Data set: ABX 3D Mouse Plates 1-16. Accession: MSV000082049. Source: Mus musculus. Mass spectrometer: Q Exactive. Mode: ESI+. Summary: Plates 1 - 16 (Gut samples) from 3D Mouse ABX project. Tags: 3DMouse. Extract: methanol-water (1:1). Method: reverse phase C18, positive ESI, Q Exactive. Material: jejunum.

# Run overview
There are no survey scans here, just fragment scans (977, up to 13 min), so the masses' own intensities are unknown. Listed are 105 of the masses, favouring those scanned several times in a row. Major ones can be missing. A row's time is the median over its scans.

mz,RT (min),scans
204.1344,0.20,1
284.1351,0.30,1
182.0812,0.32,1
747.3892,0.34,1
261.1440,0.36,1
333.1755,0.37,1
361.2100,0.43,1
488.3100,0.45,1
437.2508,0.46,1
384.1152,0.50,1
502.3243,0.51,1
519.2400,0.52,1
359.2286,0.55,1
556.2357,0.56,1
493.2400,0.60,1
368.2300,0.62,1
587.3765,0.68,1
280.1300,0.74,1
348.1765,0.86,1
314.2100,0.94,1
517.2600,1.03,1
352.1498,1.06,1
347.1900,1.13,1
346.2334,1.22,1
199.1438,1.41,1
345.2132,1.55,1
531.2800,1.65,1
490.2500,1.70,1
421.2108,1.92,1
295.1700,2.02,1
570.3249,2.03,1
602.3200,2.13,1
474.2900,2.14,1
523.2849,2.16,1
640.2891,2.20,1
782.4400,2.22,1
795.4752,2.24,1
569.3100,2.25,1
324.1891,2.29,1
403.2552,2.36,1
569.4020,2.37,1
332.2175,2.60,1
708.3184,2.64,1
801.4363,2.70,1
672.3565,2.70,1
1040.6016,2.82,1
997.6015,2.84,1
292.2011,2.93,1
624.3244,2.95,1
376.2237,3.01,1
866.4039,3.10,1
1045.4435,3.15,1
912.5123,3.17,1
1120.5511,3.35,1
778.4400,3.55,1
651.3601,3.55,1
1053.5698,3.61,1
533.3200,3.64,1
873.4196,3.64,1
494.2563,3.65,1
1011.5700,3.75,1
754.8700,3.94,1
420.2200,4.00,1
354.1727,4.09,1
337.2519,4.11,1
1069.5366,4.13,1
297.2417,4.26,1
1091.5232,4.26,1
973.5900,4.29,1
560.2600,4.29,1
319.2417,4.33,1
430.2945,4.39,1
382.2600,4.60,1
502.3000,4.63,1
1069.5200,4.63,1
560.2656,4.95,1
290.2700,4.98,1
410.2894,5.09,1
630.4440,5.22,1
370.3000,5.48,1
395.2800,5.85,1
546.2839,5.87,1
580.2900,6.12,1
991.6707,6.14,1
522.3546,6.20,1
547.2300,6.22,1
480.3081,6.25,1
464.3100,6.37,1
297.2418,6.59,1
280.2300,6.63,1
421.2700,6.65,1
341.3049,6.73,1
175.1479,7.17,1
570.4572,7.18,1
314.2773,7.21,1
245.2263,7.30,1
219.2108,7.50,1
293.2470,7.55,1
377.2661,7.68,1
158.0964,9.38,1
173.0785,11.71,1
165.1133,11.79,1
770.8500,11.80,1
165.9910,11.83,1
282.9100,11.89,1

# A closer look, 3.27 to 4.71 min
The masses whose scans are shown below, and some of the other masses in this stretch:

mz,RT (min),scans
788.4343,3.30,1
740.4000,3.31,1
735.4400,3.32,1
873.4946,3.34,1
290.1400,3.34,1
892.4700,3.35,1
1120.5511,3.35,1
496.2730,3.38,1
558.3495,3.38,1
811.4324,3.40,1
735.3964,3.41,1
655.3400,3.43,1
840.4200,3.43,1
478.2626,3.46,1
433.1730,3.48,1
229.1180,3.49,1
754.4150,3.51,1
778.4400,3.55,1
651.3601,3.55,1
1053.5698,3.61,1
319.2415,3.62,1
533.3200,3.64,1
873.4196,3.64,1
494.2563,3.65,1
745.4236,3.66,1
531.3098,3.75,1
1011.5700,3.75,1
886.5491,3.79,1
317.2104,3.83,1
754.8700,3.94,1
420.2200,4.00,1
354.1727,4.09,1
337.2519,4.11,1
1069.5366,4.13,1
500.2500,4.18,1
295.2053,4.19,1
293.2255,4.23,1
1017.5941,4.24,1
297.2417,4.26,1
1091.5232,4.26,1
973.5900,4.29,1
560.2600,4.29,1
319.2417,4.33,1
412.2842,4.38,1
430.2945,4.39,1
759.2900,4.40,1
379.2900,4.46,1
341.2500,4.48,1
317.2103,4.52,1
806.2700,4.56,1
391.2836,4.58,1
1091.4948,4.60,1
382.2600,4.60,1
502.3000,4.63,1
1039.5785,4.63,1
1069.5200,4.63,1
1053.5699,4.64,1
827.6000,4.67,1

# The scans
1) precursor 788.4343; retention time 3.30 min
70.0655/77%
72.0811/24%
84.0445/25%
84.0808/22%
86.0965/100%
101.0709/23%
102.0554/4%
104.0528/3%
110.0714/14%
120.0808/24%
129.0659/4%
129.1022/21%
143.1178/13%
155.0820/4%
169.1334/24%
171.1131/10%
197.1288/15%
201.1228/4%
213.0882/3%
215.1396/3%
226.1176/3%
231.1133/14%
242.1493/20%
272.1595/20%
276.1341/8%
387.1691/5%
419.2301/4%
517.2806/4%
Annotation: Low-mass fragments fit 171.1131 C8H15N2O2+, 169.1334 C9H17N2O+, 143.1178 C7H15N2O+, 120.0808 C8H10N+, 110.0714 C5H8N3+, 101.0709 C4H9N2O+, 86.0965 C5H12N+, 84.0808 C5H10N+, 84.0445 C4H6NO+, 72.0811 C4H10N+, 70.0655 C4H8N+. Often a marker: 120.0808 (phenylalanine immonium), 86.0965 (leucine or isoleucine immonium), 84.0808 (lysine or pipecolate immonium); isomers are possible.

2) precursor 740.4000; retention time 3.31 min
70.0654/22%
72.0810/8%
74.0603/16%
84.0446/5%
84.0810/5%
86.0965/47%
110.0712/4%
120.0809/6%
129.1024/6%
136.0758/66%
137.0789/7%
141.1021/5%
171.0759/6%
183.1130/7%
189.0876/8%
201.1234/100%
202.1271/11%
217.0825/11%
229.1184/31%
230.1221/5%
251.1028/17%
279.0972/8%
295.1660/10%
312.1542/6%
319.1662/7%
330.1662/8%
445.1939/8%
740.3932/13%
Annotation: Low-mass fragments fit 171.0759 C7H11N2O3+, 136.0758 C8H10NO+, 120.0809 C8H10N+, 86.0965 C5H12N+, 84.0810 C5H10N+, 84.0446 C4H6NO+, 74.0603 C3H8NO+, 72.0810 C4H10N+, 70.0654 C4H8N+. Often a marker: 136.0758 (tyrosine immonium), 86.0965 (leucine or isoleucine immonium), 70.0654 (proline immonium); isomers are possible.

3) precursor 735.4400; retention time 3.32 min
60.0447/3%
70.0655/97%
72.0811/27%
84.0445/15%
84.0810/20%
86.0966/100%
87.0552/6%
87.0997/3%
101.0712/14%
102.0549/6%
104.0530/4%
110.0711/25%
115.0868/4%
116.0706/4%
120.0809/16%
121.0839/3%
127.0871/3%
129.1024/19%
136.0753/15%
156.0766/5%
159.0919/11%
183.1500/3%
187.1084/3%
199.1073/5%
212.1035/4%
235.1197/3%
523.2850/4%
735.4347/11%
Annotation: Best ion formula, uncertain: C35H59N8O9+. This ion alone may not settle the call. (p = 0.63).
Assigned peaks: 735.4347 C35H59N8O9+ precursor; 212.1035 C9H14N3O3+; 199.1073 C9H15N2O3+; 159.0919 C10H11N2+; 156.0766 C6H10N3O2+; 136.0753 C8H10NO+; 120.0809 C8H10N+; 110.0711 C5H8N3+; 102.0549 C4H8NO2+; 101.0712 C4H9N2O+; 87.0552 C3H7N2O+; 86.0966 C5H12N+; 84.0810 C5H10N+; 84.0445 C4H6NO+; 72.0811 C4H10N+; 70.0655 C4H8N+

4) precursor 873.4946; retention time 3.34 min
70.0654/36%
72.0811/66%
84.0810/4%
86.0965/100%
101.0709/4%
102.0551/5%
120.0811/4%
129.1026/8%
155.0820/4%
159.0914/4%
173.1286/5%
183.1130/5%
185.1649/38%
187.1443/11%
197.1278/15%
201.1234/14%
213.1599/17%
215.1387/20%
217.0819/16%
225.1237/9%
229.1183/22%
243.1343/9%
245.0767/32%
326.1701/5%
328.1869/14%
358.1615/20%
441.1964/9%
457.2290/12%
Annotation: Best ion formula, uncertain: C39H69N8O14+. (p = 0.62).
Assigned peaks: 245.0767 C9H13N2O6+; 229.1183 C10H17N2O4+; 225.1237 C11H17N2O3+; 217.0819 C8H13N2O5+; 215.1387 C10H19N2O3+; 213.1599 C11H21N2O2+; 201.1234 C9H17N2O3+; 197.1278 C10H17N2O2+; 187.1443 C9H19N2O2+; 185.1649 C10H21N2O+; 183.1130 C9H15N2O2+; 173.1286 C8H17N2O2+; 159.0914 C10H11N2+; 155.0820 C7H11N2O2+; 120.0811 C8H10N+; 102.0551 C4H8NO2+; 101.0709 C4H9N2O+; 86.0965 C5H12N+; 84.0810 C5H10N+; 72.0811 C4H10N+; 70.0654 C4H8N+

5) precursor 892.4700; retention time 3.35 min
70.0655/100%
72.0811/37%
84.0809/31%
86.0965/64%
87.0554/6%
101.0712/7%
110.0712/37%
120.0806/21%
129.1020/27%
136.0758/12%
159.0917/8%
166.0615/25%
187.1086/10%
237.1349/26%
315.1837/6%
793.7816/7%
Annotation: Best ion formula, uncertain: C38H76N3O16P2+. This ion alone may not settle the call. (p = 0.61).
Assigned peaks: 187.1086 C8H15N2O3+; 166.0615 C7H8N3O2+; 159.0917 C10H11N2+; 136.0758 C8H10NO+; 120.0806 C8H10N+; 110.0712 C5H8N3+; 101.0712 C4H9N2O+; 87.0554 C3H7N2O+; 86.0965 C5H12N+; 84.0809 C5H10N+; 72.0811 C4H10N+; 70.0655 C4H8N+

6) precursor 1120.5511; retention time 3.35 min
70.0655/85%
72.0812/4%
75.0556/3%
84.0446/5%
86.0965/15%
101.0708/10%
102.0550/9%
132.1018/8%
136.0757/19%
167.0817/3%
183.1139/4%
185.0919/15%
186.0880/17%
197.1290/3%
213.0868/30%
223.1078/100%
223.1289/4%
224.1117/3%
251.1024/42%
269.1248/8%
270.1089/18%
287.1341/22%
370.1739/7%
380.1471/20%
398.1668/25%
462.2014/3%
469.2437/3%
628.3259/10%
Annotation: Low-mass fragments fit 136.0757 C8H10NO+, 132.1018 C6H14NO2+, 102.0550 C4H8NO2+, 101.0708 C4H9N2O+, 86.0965 C5H12N+, 70.0655 C4H8N+. Often a marker: 136.0757 (tyrosine immonium), 70.0655 (proline immonium); isomers are possible.

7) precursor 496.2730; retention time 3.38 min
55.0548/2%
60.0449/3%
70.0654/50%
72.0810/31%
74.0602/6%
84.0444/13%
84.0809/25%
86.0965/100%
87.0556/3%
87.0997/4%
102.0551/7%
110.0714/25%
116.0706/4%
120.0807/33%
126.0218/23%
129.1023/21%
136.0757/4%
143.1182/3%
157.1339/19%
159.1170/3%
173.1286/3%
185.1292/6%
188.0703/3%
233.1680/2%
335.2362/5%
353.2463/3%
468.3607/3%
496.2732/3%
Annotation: Best ion formula, uncertain: C26H42NO6S+. This ion alone may not settle the call. (p = 0.73).
Assigned peaks: 496.2732 C26H42NO6S+ precursor; 335.2362 C24H31O+; 126.0218 C2H8NO3S+; 120.0807 C8H10N+; 102.0551 C4H8NO2+; 86.0965 C5H12N+; 84.0809 C5H10N+; 84.0444 C4H6NO+; 74.0602 C3H8NO+; 72.0810 C4H10N+; 70.0654 C4H8N+

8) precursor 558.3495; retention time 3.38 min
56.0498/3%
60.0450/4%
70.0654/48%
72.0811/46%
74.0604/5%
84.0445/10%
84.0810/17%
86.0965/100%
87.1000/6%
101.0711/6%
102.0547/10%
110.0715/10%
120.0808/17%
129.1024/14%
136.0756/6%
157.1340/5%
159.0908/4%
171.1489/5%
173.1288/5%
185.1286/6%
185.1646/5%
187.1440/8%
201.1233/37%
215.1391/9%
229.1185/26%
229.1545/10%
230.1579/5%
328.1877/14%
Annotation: C26H48N5O8+; most likely C26H47N5O8 as [M+H]+. No structure assigned. This scan alone may not settle the call. (p = 0.91).
Assigned peaks: 328.1877 C15H26N3O5+; 229.1545 C11H21N2O3+; 229.1185 C10H17N2O4+; 215.1391 C10H19N2O3+; 201.1233 C9H17N2O3+; 187.1440 C9H19N2O2+; 185.1646 C10H21N2O+; 185.1286 C9H17N2O2+; 173.1288 C8H17N2O2+; 171.1489 C9H19N2O+; 159.0908 C10H11N2+; 157.1340 C8H17N2O+; 136.0756 C8H10NO+; 120.0808 C8H10N+; 110.0715 C5H8N3+; 102.0547 C4H8NO2+; 101.0711 C4H9N2O+; 86.0965 C5H12N+; 84.0810 C5H10N+; 84.0445 C4H6NO+; 74.0604 C3H8NO+; 72.0811 C4H10N+; 70.0654 C4H8N+

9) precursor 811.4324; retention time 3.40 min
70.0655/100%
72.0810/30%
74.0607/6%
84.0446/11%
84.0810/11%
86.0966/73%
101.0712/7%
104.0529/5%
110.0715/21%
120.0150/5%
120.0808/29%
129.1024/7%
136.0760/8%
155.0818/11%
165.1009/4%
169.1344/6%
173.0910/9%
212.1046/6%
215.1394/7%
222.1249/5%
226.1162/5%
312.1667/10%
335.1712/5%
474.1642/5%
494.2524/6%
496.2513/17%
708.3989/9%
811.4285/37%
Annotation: C38H60N8NaO10+; most likely C38H60N8O10 as [M+Na]+. No structure assigned. (p = 0.87). Class: Polypeptides. This ion alone may not settle the call.
Assigned peaks: 811.4285 C38H60N8NaO10+ precursor; 226.1162 C8H17N3NaO3+; 222.1249 C14H17NNa+; 215.1394 C10H19N2O3+; 212.1046 C12H15NNaO+; 169.1344 C9H17N2O+; 155.0818 C7H11N2O2+; 136.0760 C8H10NO+; 120.0808 C8H10N+; 110.0715 C5H8N3+; 101.0712 C4H9N2O+; 86.0966 C5H12N+; 84.0810 C5H10N+; 84.0446 C4H6NO+; 74.0607 C3H8NO+; 72.0810 C4H10N+; 70.0655 C4H8N+

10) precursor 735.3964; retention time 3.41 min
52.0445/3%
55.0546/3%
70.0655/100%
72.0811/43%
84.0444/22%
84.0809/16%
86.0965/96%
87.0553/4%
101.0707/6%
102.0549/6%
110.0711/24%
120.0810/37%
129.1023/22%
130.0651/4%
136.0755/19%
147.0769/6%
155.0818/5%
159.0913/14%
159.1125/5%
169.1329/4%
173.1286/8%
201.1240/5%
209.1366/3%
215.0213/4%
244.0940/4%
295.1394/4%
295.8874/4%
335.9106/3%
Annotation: Low-mass fragments fit 173.1286 C8H17N2O2+, 159.0913 C10H11N2+, 147.0769 C5H11N2O3+, 136.0755 C8H10NO+, 120.0810 C8H10N+, 110.0711 C5H8N3+, 102.0549 C4H8NO2+, 101.0707 C4H9N2O+, 86.0965 C5H12N+, 84.0809 C5H10N+, 84.0444 C4H6NO+, 72.0811 C4H10N+, 70.0655 C4H8N+. Often a marker: 136.0755 (tyrosine immonium), 120.0810 (phenylalanine immonium), 110.0711 (histidine immonium); isomers are possible.

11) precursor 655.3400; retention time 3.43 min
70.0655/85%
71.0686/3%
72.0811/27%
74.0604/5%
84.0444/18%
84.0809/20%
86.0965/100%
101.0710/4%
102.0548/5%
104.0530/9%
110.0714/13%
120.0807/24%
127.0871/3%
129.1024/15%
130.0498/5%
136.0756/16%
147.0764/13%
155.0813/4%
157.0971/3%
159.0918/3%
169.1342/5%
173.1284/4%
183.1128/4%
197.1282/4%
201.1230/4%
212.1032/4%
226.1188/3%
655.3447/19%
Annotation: Best ion formula, uncertain: C31H48N6NaO8+. This ion alone may not settle the call. (p = 0.52).
Assigned peaks: 655.3447 C31H48N6NaO8+ precursor; 212.1032 C9H14N3O3+; 201.1230 C9H17N2O3+; 169.1342 C9H17N2O+; 155.0813 C7H11N2O2+; 147.0764 C5H11N2O3+; 136.0756 C8H10NO+; 130.0498 C5H8NO3+; 120.0807 C8H10N+; 110.0714 C5H8N3+; 102.0548 C4H8NO2+; 101.0710 C4H9N2O+; 86.0965 C5H12N+; 84.0809 C5H10N+; 84.0444 C4H6NO+; 74.0604 C3H8NO+; 72.0811 C4H10N+; 70.0655 C4H8N+

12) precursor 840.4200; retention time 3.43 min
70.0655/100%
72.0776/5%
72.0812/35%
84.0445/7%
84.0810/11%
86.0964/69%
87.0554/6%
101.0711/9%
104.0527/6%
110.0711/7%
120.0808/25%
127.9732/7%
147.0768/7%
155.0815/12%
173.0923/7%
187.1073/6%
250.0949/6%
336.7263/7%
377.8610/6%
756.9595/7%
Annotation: Low-mass fragments fit 173.0923 C7H13N2O3+, 155.0815 C7H11N2O2+, 147.0768 C5H11N2O3+, 120.0808 C8H10N+, 110.0711 C5H8N3+, 101.0711 C4H9N2O+, 87.0554 C3H7N2O+, 86.0964 C5H12N+, 84.0810 C5H10N+, 84.0445 C4H6NO+, 72.0812 C4H10N+, 70.0655 C4H8N+. Often a marker: 120.0808 (phenylalanine immonium), 86.0964 (leucine or isoleucine immonium), 70.0655 (proline immonium); isomers are possible.

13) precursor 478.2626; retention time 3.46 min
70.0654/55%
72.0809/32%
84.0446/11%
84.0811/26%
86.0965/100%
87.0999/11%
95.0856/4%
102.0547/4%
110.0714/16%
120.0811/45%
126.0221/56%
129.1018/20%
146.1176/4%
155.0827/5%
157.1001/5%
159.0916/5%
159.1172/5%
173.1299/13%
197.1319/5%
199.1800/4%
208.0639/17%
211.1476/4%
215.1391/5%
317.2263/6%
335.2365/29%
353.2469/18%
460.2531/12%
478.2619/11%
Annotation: Best ion formula, uncertain: C26H40NO5S+. (p = 0.86).
Assigned peaks: 478.2619 C26H40NO5S+ precursor; 460.2531 C26H38NO4S+ (loss of H2O); 353.2469 C24H33O2+ (loss of C2H7NO3S); 335.2365 C24H31O+; 317.2263 C24H29+; 211.1476 C16H19+; 208.0639 C7H14NO4S+; 197.1319 C15H17+; 159.1172 C12H15+; 126.0221 C2H8NO3S+; 120.0811 C8H10N+; 102.0547 C4H8NO2+; 86.0965 C5H12N+; 84.0811 C5H10N+; 84.0446 C4H6NO+; 72.0809 C4H10N+; 70.0654 C4H8N+

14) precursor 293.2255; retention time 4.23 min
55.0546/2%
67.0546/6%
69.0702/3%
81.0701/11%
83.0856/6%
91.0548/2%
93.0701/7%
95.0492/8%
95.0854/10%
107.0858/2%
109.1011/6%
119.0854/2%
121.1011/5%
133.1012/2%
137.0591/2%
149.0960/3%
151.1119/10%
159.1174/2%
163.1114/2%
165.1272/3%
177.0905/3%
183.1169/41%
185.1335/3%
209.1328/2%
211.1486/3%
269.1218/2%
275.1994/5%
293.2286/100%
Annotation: Ranked ion formulas (unconfirmed): C22H29+, score 0.37. Low-mass fragments fit 159.1174 C12H15+, 121.1011 C9H13+, 119.0854 C9H11+, 109.1011 C8H13+, 107.0858 C8H11+, 95.0854 C7H11+, 93.0701 C7H9+, 83.0856 C6H11+, 81.0701 C6H9+, 69.0702 C5H9+, 67.0546 C5H7+.

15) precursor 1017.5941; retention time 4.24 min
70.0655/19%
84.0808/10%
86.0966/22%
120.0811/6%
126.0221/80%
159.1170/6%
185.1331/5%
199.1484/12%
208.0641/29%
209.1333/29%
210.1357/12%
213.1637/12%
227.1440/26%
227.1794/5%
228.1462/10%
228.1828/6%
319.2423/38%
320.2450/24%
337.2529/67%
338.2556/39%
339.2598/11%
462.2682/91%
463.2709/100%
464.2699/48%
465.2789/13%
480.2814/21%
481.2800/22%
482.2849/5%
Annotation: Low-mass fragments fit 159.1170 C12H15+, 120.0811 C8H10N+, 86.0966 C5H12N+, 84.0808 C5H10N+, 70.0655 C4H8N+. Often a marker: 86.0966 (leucine or isoleucine immonium), 70.0655 (proline immonium); isomers are possible.

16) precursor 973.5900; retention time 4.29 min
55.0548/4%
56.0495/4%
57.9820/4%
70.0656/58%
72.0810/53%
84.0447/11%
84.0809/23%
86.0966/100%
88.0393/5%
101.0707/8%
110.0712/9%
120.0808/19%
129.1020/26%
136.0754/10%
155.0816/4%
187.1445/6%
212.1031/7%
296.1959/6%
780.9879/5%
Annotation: Low-mass fragments fit 120.0808 C8H10N+, 110.0712 C5H8N3+, 101.0707 C4H9N2O+, 88.0393 C3H6NO2+, 86.0966 C5H12N+, 84.0809 C5H10N+, 84.0447 C4H6NO+, 72.0810 C4H10N+, 70.0656 C4H8N+. Often a marker: 120.0808 (phenylalanine immonium), 86.0966 (leucine or isoleucine immonium), 84.0809 (lysine or pipecolate immonium); isomers are possible.

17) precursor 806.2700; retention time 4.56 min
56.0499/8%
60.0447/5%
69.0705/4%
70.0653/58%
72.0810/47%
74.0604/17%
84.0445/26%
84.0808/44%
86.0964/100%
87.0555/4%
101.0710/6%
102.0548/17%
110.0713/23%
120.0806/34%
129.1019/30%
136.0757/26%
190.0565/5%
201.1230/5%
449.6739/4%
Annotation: Low-mass fragments fit 136.0757 C8H10NO+, 120.0806 C8H10N+, 110.0713 C5H8N3+, 102.0548 C4H8NO2+, 101.0710 C4H9N2O+, 86.0964 C5H12N+, 84.0808 C5H10N+, 84.0445 C4H6NO+, 74.0604 C3H8NO+, 72.0810 C4H10N+, 70.0653 C4H8N+, 56.0499 C3H6N+. Often a marker: 136.0757 (tyrosine immonium), 120.0806 (phenylalanine immonium), 110.0713 (histidine immonium); isomers are possible.

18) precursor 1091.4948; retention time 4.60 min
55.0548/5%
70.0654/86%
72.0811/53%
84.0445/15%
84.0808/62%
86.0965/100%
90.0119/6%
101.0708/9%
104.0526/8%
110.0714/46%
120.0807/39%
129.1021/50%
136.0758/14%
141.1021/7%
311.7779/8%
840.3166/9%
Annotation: Low-mass fragments fit 141.1021 C7H13N2O+, 136.0758 C8H10NO+, 120.0807 C8H10N+, 110.0714 C5H8N3+, 101.0708 C4H9N2O+, 86.0965 C5H12N+, 84.0808 C5H10N+, 84.0445 C4H6NO+, 72.0811 C4H10N+, 70.0654 C4H8N+, 55.0548 C4H7+. Often a marker: 120.0807 (phenylalanine immonium), 110.0714 (histidine immonium), 86.0965 (leucine or isoleucine immonium); isomers are possible.

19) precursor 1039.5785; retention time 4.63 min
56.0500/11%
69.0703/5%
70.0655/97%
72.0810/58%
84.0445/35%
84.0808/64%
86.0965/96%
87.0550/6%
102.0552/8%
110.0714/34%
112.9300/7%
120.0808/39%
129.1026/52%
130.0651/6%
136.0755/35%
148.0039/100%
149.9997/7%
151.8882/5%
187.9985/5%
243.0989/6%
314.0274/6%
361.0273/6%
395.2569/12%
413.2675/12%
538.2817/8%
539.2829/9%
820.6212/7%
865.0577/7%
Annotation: Low-mass fragments fit 136.0755 C8H10NO+, 130.0651 C9H8N+, 120.0808 C8H10N+, 110.0714 C5H8N3+, 102.0552 C4H8NO2+, 87.0550 C3H7N2O+, 86.0965 C5H12N+, 84.0808 C5H10N+, 84.0445 C4H6NO+, 72.0810 C4H10N+, 70.0655 C4H8N+, 69.0703 C5H9+, 56.0500 C3H6N+. Often a marker: 136.0755 (tyrosine immonium), 120.0808 (phenylalanine immonium), 110.0714 (histidine immonium); isomers are possible.

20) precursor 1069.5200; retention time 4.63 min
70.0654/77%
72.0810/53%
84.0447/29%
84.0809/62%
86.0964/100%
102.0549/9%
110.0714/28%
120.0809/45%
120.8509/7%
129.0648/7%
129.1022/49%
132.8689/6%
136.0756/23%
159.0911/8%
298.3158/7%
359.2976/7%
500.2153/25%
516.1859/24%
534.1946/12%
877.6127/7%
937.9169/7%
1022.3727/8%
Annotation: Low-mass fragments fit 159.0911 C10H11N2+, 136.0756 C8H10NO+, 120.0809 C8H10N+, 110.0714 C5H8N3+, 102.0549 C4H8NO2+, 86.0964 C5H12N+, 84.0809 C5H10N+, 84.0447 C4H6NO+, 72.0810 C4H10N+, 70.0654 C4H8N+. Often a marker: 136.0756 (tyrosine immonium), 120.0809 (phenylalanine immonium), 110.0714 (histidine immonium); isomers are possible.

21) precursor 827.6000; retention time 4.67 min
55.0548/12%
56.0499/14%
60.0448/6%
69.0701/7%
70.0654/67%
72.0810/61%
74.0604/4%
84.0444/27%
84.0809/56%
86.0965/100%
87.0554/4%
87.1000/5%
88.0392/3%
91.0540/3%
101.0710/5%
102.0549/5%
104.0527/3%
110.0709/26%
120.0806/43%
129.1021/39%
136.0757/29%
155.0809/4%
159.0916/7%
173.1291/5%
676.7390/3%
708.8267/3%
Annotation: Low-mass fragments fit 159.0916 C10H11N2+, 136.0757 C8H10NO+, 120.0806 C8H10N+, 110.0709 C5H8N3+, 102.0549 C4H8NO2+, 101.0710 C4H9N2O+, 86.0965 C5H12N+, 84.0809 C5H10N+, 84.0444 C4H6NO+, 72.0810 C4H10N+, 70.0654 C4H8N+, 69.0701 C5H9+, 60.0448 C2H6NO+, 56.0499 C3H6N+, 55.0548 C4H7+. Often a marker: 136.0757 (tyrosine immonium), 120.0806 (phenylalanine immonium), 110.0709 (histidine immonium); isomers are possible.

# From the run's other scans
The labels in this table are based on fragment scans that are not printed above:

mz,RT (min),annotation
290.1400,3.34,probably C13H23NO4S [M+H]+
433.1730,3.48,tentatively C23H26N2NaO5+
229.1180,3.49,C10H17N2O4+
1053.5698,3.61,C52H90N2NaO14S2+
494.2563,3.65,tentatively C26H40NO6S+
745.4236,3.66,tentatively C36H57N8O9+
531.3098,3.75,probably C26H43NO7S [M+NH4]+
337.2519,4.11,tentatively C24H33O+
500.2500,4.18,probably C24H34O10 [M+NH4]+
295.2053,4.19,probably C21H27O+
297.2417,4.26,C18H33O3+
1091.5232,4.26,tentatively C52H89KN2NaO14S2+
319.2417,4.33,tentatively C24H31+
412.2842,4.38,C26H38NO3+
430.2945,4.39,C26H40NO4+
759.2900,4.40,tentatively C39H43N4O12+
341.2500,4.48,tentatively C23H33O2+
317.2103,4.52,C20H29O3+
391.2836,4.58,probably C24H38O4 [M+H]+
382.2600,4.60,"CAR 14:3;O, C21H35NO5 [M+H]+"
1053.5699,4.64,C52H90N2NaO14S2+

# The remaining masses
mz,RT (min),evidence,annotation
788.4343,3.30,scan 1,no label
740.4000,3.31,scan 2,no label
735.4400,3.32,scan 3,tentatively C35H59N8O9+
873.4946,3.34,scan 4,tentatively C39H69N8O14+
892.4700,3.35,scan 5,tentatively C38H76N3O16P2+
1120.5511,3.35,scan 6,no label
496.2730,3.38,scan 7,tentatively C26H42NO6S+
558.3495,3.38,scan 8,probably C26H47N5O8 [M+H]+
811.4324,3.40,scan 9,probably C38H60N8O10 [M+Na]+
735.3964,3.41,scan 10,no label
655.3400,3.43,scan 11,tentatively C31H48N6NaO8+
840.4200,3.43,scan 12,no label
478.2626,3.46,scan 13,tentatively C26H40NO5S+
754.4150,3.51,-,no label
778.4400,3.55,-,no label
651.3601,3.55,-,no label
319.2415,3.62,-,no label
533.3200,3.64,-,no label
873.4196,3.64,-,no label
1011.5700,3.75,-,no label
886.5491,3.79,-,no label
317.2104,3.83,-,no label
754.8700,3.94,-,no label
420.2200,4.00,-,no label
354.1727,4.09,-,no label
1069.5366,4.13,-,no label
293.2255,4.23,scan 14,no label
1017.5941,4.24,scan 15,no label
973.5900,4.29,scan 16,no label
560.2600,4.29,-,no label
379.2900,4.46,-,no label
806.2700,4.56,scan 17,no label
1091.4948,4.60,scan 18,no label
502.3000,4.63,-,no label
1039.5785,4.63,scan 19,no label
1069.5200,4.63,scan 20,no label
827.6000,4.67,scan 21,no label